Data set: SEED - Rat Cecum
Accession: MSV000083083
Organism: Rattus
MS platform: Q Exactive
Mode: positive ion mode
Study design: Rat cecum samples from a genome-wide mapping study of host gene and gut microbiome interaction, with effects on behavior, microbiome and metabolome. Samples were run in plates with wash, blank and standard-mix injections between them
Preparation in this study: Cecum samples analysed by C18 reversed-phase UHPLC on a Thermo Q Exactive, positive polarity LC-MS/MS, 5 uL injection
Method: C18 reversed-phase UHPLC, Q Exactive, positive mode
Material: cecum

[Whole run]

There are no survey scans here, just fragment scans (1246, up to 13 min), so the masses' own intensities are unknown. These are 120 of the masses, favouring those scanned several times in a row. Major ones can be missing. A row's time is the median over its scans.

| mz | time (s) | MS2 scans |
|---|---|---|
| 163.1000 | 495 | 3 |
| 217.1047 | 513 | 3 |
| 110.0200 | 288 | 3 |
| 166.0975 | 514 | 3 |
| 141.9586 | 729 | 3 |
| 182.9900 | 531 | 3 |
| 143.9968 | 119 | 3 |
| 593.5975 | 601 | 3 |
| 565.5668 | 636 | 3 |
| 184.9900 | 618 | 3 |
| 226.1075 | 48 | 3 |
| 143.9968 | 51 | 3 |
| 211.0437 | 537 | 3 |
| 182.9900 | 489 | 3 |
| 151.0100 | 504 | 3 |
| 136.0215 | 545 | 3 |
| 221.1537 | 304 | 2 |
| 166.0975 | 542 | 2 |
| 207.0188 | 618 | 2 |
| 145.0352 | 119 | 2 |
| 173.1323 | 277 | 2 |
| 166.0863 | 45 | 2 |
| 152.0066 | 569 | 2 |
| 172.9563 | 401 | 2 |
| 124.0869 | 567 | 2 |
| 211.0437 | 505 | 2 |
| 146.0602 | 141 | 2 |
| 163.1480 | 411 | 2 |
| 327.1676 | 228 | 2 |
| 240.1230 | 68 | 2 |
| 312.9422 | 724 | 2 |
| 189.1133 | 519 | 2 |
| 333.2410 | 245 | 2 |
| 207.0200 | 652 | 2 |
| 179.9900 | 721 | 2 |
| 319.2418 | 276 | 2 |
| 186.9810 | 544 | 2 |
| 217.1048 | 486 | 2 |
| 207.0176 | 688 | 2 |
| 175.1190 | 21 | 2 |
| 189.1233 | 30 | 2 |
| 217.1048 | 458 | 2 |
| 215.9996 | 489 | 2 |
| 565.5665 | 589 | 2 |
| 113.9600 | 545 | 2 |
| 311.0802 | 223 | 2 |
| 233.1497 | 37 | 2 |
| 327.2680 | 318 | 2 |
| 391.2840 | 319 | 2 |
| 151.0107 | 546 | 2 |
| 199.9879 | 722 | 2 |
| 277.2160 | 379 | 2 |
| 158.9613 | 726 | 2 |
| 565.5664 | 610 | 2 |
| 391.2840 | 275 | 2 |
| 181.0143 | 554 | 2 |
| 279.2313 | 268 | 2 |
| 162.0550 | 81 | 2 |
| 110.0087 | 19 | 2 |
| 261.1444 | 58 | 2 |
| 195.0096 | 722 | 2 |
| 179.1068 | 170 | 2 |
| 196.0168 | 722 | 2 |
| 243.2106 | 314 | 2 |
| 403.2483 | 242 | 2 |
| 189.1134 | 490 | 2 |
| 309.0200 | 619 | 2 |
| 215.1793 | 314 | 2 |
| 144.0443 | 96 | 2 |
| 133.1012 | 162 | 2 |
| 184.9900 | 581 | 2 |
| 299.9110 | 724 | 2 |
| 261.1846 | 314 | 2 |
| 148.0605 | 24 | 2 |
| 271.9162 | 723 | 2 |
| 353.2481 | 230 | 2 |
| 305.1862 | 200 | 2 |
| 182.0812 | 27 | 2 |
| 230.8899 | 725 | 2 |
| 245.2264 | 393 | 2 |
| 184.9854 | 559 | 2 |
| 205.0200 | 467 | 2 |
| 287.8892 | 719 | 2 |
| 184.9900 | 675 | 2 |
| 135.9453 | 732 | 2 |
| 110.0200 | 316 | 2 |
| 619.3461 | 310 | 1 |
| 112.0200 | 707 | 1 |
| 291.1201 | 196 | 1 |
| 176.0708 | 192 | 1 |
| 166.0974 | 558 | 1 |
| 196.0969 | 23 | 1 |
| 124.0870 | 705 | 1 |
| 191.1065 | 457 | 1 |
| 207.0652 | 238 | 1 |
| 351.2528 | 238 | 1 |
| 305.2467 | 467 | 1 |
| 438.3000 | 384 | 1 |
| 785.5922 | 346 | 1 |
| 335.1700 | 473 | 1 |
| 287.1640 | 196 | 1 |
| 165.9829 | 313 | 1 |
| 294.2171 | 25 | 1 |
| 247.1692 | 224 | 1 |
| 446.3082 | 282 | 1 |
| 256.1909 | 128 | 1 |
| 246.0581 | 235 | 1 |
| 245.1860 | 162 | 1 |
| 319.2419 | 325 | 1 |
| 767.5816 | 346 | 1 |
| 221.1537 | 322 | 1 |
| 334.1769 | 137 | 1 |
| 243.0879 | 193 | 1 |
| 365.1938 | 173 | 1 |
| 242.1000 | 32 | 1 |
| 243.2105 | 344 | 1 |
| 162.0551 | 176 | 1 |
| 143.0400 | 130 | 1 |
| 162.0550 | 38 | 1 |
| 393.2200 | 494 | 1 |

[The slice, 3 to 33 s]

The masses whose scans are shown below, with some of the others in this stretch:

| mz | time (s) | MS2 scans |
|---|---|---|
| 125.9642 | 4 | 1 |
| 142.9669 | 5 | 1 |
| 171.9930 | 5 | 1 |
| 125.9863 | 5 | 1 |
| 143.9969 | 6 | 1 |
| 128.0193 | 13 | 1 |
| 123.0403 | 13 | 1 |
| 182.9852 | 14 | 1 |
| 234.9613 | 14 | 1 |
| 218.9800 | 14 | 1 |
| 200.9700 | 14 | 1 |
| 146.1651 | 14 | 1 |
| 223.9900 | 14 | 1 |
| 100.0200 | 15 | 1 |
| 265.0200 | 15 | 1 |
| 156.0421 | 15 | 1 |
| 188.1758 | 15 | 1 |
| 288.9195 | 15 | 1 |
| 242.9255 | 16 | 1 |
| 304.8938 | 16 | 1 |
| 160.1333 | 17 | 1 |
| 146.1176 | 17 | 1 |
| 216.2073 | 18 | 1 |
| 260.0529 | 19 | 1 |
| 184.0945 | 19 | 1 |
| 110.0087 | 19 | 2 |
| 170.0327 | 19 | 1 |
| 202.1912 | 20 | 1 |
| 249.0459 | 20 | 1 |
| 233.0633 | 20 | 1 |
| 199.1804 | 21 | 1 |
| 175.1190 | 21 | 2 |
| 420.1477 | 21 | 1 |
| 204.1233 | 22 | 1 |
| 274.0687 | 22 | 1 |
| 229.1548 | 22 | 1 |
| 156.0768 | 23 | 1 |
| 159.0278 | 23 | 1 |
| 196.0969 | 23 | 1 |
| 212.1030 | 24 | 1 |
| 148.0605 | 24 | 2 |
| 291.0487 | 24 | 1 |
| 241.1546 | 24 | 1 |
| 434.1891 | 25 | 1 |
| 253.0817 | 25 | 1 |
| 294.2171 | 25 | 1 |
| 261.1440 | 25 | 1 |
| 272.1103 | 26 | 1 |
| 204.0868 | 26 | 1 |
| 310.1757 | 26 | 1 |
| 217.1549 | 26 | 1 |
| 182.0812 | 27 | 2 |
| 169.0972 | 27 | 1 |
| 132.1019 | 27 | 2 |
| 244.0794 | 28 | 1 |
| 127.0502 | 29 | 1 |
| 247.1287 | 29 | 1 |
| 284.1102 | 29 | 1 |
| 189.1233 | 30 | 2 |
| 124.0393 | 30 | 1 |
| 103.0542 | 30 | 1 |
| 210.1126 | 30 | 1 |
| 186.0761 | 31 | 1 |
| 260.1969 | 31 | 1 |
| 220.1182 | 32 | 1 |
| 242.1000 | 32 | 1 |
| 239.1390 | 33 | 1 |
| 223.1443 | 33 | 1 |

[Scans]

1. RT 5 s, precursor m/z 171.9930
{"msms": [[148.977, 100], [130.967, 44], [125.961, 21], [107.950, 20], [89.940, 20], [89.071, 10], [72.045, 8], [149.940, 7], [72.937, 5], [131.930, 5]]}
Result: Likely inorganic or metal-containing ion.

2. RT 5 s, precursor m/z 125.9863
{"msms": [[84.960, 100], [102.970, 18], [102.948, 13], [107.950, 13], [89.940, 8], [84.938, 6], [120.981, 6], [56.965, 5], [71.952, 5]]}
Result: Likely inorganic or metal-containing ion.

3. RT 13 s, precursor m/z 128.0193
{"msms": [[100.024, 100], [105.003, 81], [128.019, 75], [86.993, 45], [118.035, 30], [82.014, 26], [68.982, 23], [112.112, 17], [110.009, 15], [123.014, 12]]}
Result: Likely magnesium adduct ion: MgC3H6NO3+.

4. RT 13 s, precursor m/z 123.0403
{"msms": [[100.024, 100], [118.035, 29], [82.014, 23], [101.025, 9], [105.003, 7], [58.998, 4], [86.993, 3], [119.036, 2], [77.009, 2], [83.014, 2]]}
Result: Likely magnesium adduct ion: MgC4H7N2O+.

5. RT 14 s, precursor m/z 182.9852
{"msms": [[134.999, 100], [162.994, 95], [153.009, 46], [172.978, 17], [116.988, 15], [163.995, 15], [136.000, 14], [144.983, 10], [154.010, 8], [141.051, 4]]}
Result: Likely inorganic or metal-containing ion. A better scan would help confirm this.

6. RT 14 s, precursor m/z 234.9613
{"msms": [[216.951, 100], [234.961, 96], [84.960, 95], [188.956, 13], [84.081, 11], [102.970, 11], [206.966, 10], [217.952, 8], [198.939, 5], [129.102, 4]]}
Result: Likely inorganic or metal-containing ion.

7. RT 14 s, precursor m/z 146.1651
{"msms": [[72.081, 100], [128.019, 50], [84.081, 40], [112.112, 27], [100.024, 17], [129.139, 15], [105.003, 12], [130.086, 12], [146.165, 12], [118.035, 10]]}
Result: [M+H]+ of C7H19N3: spermidine, NCCCCNCCCN. Much of the strong signal is not assigned to this ion.

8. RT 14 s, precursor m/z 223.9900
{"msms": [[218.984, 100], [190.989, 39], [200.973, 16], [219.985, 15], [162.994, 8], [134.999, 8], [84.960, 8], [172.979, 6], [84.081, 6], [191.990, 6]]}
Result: Likely metal adduct ion.

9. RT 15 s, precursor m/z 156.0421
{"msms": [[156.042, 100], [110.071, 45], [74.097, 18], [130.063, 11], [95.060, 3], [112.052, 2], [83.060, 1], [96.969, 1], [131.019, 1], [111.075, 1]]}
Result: Likely inorganic or metal-containing ion. A better scan would help confirm this.

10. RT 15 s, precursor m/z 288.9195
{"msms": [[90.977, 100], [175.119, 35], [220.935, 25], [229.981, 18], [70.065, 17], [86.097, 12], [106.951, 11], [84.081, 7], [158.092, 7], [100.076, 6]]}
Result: Likely inorganic or metal-containing ion. A better scan would help confirm this.

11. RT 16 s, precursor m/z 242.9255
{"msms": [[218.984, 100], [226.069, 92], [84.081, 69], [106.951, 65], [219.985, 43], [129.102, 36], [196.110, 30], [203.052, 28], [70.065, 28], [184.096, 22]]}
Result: Likely salt cluster ion: C3HO4F3Na2K+. A better scan would help confirm this.

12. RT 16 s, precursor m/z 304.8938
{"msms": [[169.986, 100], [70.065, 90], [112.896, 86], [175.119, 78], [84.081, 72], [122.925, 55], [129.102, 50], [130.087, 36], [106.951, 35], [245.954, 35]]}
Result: Likely inorganic or metal-containing ion. A better scan would help confirm this.

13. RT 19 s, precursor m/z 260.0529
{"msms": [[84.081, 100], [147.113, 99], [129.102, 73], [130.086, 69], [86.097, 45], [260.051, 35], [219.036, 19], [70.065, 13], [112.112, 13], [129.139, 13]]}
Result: Best ion formula, uncertain: C11H11NNaO5+. Another ion of the same compound would help confirm this. Much of the strong signal is not assigned to this ion.

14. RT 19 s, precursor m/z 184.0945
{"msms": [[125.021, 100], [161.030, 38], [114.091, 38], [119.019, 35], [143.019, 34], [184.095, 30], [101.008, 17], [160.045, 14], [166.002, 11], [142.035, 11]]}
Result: Tentatively Carnitine, C[N+](C)(C)CC(O)CC(=O)O (C7H15NO3, [M+Na]+).
Structure candidates for C7H16NO3 [M+Na]+, most likely first: Carnitine, C[N+](C)(C)CC(O)CC(=O)O: 65%; other: 35%
Assigned peaks: 114.091 = C6H12NO+ loss of CH3NaO2; 125.021 = C4H6NaO3+ loss of C3H9N; 184.095 = C7H15NNaO3+ precursor

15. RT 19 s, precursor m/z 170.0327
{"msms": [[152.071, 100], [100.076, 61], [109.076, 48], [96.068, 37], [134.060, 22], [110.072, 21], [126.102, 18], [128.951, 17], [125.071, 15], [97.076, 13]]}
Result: No confident match or formula.

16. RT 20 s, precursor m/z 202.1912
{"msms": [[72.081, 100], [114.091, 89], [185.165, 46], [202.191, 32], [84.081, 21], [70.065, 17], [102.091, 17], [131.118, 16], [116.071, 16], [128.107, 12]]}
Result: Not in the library, but it fragments like N1-Acetylspermidine (CC(=O)NCCCNCCCCN) offset by +14.0157 = +CH2. So [M+H]+ of C10H23N3O. Most simply one more CH2 (methylated form or homolog), position undetermined. Treat the relationship as a lead only.
Assigned peaks: 70.065 = C4H8N+ loss of C6H16N2O; 72.081 = C4H10N+ loss of C6H14N2O; 84.081 = C5H10N+ loss of C5H14N2O; 114.091 = C6H12NO+ loss of C4H12N2; 128.107 = C7H14NO+ loss of C3H10N2; 131.118 = C6H15N2O+ loss of C4H9N; 185.165 = C10H21N2O+ loss of NH3; 202.191 = C10H24N3O+ precursor

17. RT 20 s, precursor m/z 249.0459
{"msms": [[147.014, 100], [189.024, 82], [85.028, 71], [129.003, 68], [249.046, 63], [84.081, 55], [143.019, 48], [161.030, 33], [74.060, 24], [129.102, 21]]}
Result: Tentative formulas, best first: C9H14ClN2O2S+ 0.36; C8H14N2O3PS+ 0.10. Precursor loses C2H4O2 to 189.024.

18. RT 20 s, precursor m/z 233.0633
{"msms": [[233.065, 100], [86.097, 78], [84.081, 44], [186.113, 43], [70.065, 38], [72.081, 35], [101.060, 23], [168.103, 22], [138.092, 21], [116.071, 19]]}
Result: Low-mass fragments fit 101.060 C5H9O2+, 70.065 C4H8N+.

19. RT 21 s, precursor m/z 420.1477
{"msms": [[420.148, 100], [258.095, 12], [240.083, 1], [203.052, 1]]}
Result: Likely formula C15H27NO11 ([M+Na]+, ion C15H27NNaO11+).
Structure candidates for C15H27NO11 [M+Na]+, most likely first: COC1OC(CO)C(O)C(OC2OC(CO)C(O)C(O)C2O)C1NC(C)=O: 6%; beta-Galp-(1->4)-GlcpNAc-OMe, COC1OC(CO)C(OC2OC(CO)C(O)C(O)C2O)C(O)C1NC(C)=O: 5%; other: 89%
Assigned peaks: 203.052 = C6H12NaO6+; 240.083 = C9H15NNaO5+ loss of C6H12O6; 258.095 = C9H17NNaO6+ loss of C6H10O5; 420.148 = C15H27NNaO11+ precursor

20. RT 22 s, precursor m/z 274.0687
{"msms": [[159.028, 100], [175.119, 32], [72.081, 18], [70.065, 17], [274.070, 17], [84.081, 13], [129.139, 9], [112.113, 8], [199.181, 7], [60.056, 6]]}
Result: Best ion formula, uncertain: C9H17KNO6+. Another ion of the same compound would help confirm this.
Assigned peaks: 70.065 = C4H8N+; 72.081 = C4H10N+; 84.081 = C5H10N+ loss of C4H7KO6; 112.113 = C7H14N+ loss of C2H3KO6; 159.028 = C6H7O5+; 274.070 = C9H17KNO6+ precursor

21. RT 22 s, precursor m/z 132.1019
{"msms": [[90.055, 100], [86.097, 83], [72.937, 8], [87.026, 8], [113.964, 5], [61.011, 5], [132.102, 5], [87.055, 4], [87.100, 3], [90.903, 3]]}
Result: Likely formula C6H13NO2 ([M+H]+, ion C6H14NO2+). A better scan would help confirm this.
Structure candidates for C6H13NO2 [M+H]+, most likely first: 2-(propan-2-ylamino)propanoic acid, CC(C)NC(C)C(=O)O: 23%; Leucine, CC(C)CC(N)C(=O)O: 7%; other: 70%
Assigned peaks: 86.097 = C5H12N+ loss of CH2O2; 90.055 = C3H8NO2+ loss of C3H6; 132.102 = C6H14NO2+ precursor

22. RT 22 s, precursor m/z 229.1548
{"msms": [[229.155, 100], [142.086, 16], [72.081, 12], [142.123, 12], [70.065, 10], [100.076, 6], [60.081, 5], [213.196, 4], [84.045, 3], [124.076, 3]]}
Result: Tentatively Tmap, CC(C(=O)N1CCCC1C(=O)[O-])[N+](C)(C)C (C11H21N2O3, [M]+).
Structure candidates for C11H20N2O3 [M]+, most likely first: Tmap, CC(C(=O)N1CCCC1C(=O)[O-])[N+](C)(C)C: 68%; other: 32%
Assigned peaks: 60.081 = C3H10N+ loss of C8H11NO3; 70.065 = C4H8N+ loss of C7H13NO3; 72.081 = C4H10N+ loss of C7H11NO3; 84.045 = C4H6NO+ loss of C7H15NO2; 100.076 = C5H10NO+ loss of C6H11NO2; 124.076 = C7H10NO+ loss of C4H11NO2; 142.086 = C7H12NO2+ loss of C4H9NO; 142.123 = C8H16NO+ loss of C3H5NO2; 229.155 = C11H21N2O3+ precursor

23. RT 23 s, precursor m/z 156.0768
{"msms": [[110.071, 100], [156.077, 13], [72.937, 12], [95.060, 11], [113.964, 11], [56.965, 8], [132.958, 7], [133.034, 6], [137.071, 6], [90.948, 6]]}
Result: [M+H]+ of C6H9N3O2, probably histidine, NC(Cc1c[nH]cn1)C(=O)O.
Structure candidates for C6H9N3O2 [M+H]+, most likely first: histidine, NC(Cc1c[nH]cn1)C(=O)O: 86%; other: 14%
Assigned peaks: 95.060 = C5H7N2+ loss of CH3NO2; 110.071 = C5H8N3+ histidine immonium; 156.077 = C6H10N3O2+ precursor

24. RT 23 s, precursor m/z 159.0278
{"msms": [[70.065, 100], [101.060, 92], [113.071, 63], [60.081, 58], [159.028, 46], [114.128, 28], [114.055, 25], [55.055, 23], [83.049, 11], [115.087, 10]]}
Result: Low-mass fragments fit 83.049 C5H7O+, 55.055 C4H7+.

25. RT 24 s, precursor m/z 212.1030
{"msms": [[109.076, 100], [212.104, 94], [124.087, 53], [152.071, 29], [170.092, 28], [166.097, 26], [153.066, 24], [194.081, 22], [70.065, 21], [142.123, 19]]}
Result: Tentatively N-Acetyl-3-methylhistidine, CC(=O)NC(Cc1cncn1C)C(=O)O (C9H13N3O3, [M+H]+).
Structure candidates for C9H13N3O3 [M+H]+, most likely first: N-Acetyl-3-methylhistidine, CC(=O)NC(Cc1cncn1C)C(=O)O: 67%; other: 33%
Assigned peaks: 70.065 = C4H8N+ loss of C5H6N2O3; 109.076 = C6H9N2+ loss of C3H5NO3; 124.087 = C6H10N3+ loss of C3H4O3; 152.071 = C8H10NO2+ loss of CH4N2O; 153.066 = C7H9N2O2+ loss of C2H5NO; 166.097 = C8H12N3O+ loss of CH2O2; 170.092 = C7H12N3O2+ loss of C2H2O; 212.104 = C9H14N3O3+ precursor

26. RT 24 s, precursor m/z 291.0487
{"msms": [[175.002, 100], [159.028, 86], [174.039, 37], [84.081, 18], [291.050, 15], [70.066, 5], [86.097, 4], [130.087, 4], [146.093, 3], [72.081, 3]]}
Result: Tentative formulas, best first: C8H12N4O6P+ 0.26. Low-mass fragments fit 84.081 C5H10N+, 70.066 C4H8N+.

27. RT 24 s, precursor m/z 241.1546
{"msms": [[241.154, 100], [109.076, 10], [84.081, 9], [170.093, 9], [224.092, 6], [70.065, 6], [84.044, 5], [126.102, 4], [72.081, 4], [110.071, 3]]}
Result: Best ion formula, uncertain: C12H21N2O3+. A better scan would help confirm this.
Assigned peaks: 70.065 = C4H8N+ loss of C8H13NO3; 72.081 = C4H10N+ loss of C8H11NO3; 84.044 = C4H6NO+ loss of C8H15NO2; 84.081 = C5H10N+ loss of C7H11NO3; 109.076 = C6H9N2+ loss of C6H12O3; 241.154 = C12H21N2O3+ precursor

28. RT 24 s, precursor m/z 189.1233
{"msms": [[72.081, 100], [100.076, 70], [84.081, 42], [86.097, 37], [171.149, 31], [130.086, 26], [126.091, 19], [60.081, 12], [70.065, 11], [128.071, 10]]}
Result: Likely formula C8H16N2O3 ([M+H]+, ion C8H17N2O3+).
Structure candidates for C8H16N2O3 [M+H]+, most likely first: N-alpha-acetyllysine, CC(=O)NC(CCCCN)C(=O)O: 6%; 2-(5-aminopentanoylamino)propanoic acid, CC(NC(=O)CCCCN)C(=O)O: 6%; Ala-Val, CC(N)C(=O)NC(C(=O)O)C(C)C: 5%; 2-(3-aminopropanoylamino)-3-methylbutanoic acid, CC(C)C(NC(=O)CCN)C(=O)O: 3%; other: 80%
Assigned peaks: 60.081 = C3H10N+ loss of C5H7NO3; 70.065 = C4H8N+ loss of C4H9NO3; 72.081 = C4H10N+ loss of C4H7NO3; 84.081 = C5H10N+ loss of C3H7NO3; 86.097 = C5H12N+ loss of C3H5NO3; 100.076 = C5H10NO+ loss of C3H7NO2; 126.091 = C7H12NO+ loss of CH5NO2; 128.071 = C6H10NO2+ loss of C2H7NO; 130.086 = C6H12NO2+ loss of C2H5NO

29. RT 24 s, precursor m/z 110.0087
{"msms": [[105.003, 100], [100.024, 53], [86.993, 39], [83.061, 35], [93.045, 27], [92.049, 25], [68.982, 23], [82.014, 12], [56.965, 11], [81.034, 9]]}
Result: Likely magnesium adduct ion: MgC3H4NO2+.

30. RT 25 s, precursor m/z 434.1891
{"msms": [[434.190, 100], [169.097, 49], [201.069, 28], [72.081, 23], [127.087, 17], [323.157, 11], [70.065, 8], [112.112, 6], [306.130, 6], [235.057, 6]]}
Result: Likely formula C17H31N5O4S2 ([M+H]+, ion C17H32N5O4S2+).
Assigned peaks: 70.065 = C4H8N+; 72.081 = C4H10N+; 112.112 = C7H14N+; 127.087 = C6H11N2O+; 169.097 = C8H13N2O2+; 306.130 = C12H24N3O2S2+ loss of C5H8N2O2; 323.157 = C12H27N4O2S2+ loss of C5H5NO2; 434.190 = C17H32N5O4S2+ precursor

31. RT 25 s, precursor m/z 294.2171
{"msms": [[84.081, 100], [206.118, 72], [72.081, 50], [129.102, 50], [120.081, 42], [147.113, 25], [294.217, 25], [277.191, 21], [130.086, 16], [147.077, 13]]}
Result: Ion formula C16H28N3O2+; adduct and structure open.
Assigned peaks: 72.081 = C4H10N+; 84.081 = C5H10N+; 120.081 = C8H10N+ loss of C8H18N2O2; 129.102 = C6H13N2O+ loss of C10H15NO; 130.086 = C6H12NO2+ loss of C10H16N2; 147.113 = C6H15N2O2+ loss of C10H13N; 206.118 = C12H16NO2+ loss of C4H12N2; 277.191 = C16H25N2O2+ loss of NH3; 294.217 = C16H28N3O2+ precursor

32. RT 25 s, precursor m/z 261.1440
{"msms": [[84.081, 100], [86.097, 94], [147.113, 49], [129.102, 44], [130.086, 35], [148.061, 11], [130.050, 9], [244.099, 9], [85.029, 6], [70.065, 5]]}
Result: Tentatively 6-amino-2-(4-carboxybutanoylamino)hexanoic acid, NCCCCC(NC(=O)CCCC(=O)O)C(=O)O (C11H20N2O5, [M+H]+).
Structure candidates for C11H20N2O5 [M+H]+, most likely first: 6-amino-2-(4-carboxybutanoylamino)hexanoic acid, NCCCCC(NC(=O)CCCC(=O)O)C(=O)O: 51%; 2-amino-6-(4-carboxybutanoylamino)hexanoic acid, NC(CCCCNC(=O)CCCC(=O)O)C(=O)O: 4%; other: 45%
Assigned peaks: 70.065 = C4H8N+ loss of C7H13NO5; 84.081 = C5H10N+ loss of C6H11NO5; 85.029 = C4H5O2+ loss of C7H16N2O3; 86.097 = C5H12N+ loss of C6H9NO5; 129.102 = C6H13N2O+ loss of C5H8O4; 130.050 = C5H8NO3+ loss of C6H13NO2; 130.086 = C6H12NO2+ loss of C5H9NO3; 147.113 = C6H15N2O2+ loss of C5H6O3; 148.061 = C5H10NO4+ loss of C6H11NO

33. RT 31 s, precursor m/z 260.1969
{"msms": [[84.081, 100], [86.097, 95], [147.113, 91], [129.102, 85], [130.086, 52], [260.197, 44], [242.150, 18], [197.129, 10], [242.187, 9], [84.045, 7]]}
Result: Likely formula C12H25N3O3 ([M+H]+, ion C12H26N3O3+). Likely class: Carboxylic acids and derivatives.
Structure candidates for C12H25N3O3 [M+H]+, most likely first: leucyllysine, CC(C)CC(N)C(=O)NC(CCCCN)C(=O)O: 13%; isoleucyl-lysine, CCC(C)C(N)C(=O)NC(CCCCN)C(=O)O: 4%; other: 83%
Assigned peaks: 84.045 = C4H6NO+ loss of C8H20N2O2; 84.081 = C5H10N+ loss of C7H16N2O3; 86.097 = C5H12N+ loss of C7H14N2O3; 129.102 = C6H13N2O+ loss of C6H13NO2; 130.086 = C6H12NO2+ loss of C6H14N2O; 147.113 = C6H15N2O2+ loss of C6H11NO; 197.129 = C10H17N2O2+; 242.187 = C12H24N3O2+ loss of H2O; 260.197 = C12H26N3O3+ precursor

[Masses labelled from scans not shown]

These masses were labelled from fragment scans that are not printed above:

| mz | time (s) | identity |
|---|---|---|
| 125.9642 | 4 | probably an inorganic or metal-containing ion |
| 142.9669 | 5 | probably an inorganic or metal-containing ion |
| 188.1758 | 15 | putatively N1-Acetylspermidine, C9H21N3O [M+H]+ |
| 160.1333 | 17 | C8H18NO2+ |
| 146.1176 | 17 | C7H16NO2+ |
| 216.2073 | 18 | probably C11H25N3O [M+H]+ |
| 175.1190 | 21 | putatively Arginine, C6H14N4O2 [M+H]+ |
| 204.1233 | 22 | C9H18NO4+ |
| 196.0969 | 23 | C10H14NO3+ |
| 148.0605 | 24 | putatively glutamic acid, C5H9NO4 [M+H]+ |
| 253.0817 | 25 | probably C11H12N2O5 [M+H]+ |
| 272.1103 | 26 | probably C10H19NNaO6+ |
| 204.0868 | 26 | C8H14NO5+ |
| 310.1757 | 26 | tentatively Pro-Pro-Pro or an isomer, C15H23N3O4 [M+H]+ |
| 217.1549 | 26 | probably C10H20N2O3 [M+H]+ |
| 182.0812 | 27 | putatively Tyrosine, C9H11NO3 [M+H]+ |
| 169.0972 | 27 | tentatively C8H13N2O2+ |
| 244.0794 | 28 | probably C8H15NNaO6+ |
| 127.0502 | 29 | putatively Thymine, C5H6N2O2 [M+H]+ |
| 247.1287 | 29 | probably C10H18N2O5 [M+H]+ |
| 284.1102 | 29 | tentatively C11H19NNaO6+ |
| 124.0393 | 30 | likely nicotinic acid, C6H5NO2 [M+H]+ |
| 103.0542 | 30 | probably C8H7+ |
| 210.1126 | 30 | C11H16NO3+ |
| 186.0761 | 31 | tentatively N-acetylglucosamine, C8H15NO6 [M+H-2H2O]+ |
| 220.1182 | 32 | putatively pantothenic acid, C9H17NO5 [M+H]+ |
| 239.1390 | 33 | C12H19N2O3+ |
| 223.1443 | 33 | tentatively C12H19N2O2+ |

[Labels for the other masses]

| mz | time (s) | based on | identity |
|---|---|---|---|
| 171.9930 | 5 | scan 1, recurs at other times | probably an inorganic or metal-containing ion (perhaps background, or a peak's tail) |
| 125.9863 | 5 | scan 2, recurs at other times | probably an inorganic or metal-containing ion (perhaps background, or a peak's tail) |
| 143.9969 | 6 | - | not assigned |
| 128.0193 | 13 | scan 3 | probably a magnesium adduct ion |
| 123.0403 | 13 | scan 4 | probably a magnesium adduct ion |
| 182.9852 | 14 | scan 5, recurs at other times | probably an inorganic or metal-containing ion (perhaps background, or a peak's tail) |
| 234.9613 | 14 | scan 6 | probably an inorganic or metal-containing ion |
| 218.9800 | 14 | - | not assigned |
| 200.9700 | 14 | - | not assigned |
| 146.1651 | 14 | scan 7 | likely spermidine, C7H19N3 [M+H]+ (the spectrum may be mixed) |
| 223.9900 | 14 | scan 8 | probably a metal adduct ion |
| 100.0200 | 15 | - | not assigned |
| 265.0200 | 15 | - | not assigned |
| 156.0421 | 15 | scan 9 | probably an inorganic or metal-containing ion |
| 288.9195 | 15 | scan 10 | probably an inorganic or metal-containing ion |
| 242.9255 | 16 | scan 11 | probably a salt cluster ion |
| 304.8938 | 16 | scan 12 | probably an inorganic or metal-containing ion |
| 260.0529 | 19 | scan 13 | tentatively C11H11NNaO5+ (the spectrum may be mixed) |
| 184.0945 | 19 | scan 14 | tentatively Carnitine, C7H15NO3 [M+Na]+ |
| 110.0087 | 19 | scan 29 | probably a magnesium adduct ion |
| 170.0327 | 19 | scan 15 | not assigned |
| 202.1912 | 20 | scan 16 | probably C10H23N3O [M+H]+ |
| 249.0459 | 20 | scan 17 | not assigned |
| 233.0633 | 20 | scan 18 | not assigned |
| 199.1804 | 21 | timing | probably [M+H-NH3]+ of the molecule that gives 216.2073 (C11H25N3O) |
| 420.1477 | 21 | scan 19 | probably C15H27NO11 [M+Na]+ |
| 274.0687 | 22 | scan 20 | tentatively C9H17KNO6+ |
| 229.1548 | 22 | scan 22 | tentatively Tmap, C11H21N2O3 [M]+ |
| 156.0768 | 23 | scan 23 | likely histidine, C6H9N3O2 [M+H]+ |
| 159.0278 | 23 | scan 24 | not assigned |
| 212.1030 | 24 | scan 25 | tentatively N-Acetyl-3-methylhistidine, C9H13N3O3 [M+H]+ |
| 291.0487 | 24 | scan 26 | not assigned |
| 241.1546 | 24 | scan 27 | tentatively C12H21N2O3+ |
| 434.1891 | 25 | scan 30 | probably C17H31N5O4S2 [M+H]+ |
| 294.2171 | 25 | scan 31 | C16H28N3O2+ |
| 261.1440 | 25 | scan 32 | tentatively 6-amino-2-(4-carboxybutanoylamino)hexanoic acid, C11H20N2O5 [M+H]+ |
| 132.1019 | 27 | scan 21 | probably C6H13NO2 [M+H]+ |
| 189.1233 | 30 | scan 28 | probably C8H16N2O3 [M+H]+ |
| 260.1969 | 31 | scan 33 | probably C12H25N3O3 [M+H]+ |
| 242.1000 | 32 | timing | probably [M+Na]+ of the molecule that gives 220.1182 (putatively pantothenic acid) |

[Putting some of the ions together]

- At 18 s, 2 masses probably come from one molecule, C11H25N3O: 216.2073 [M+H]+ and 199.1804 [M+H-NH3]+.
- At 32 s, 2 masses probably come from one molecule, putatively pantothenic acid (C9H17NO5): 220.1182 [M+H]+ and 242.1000 [M+Na]+.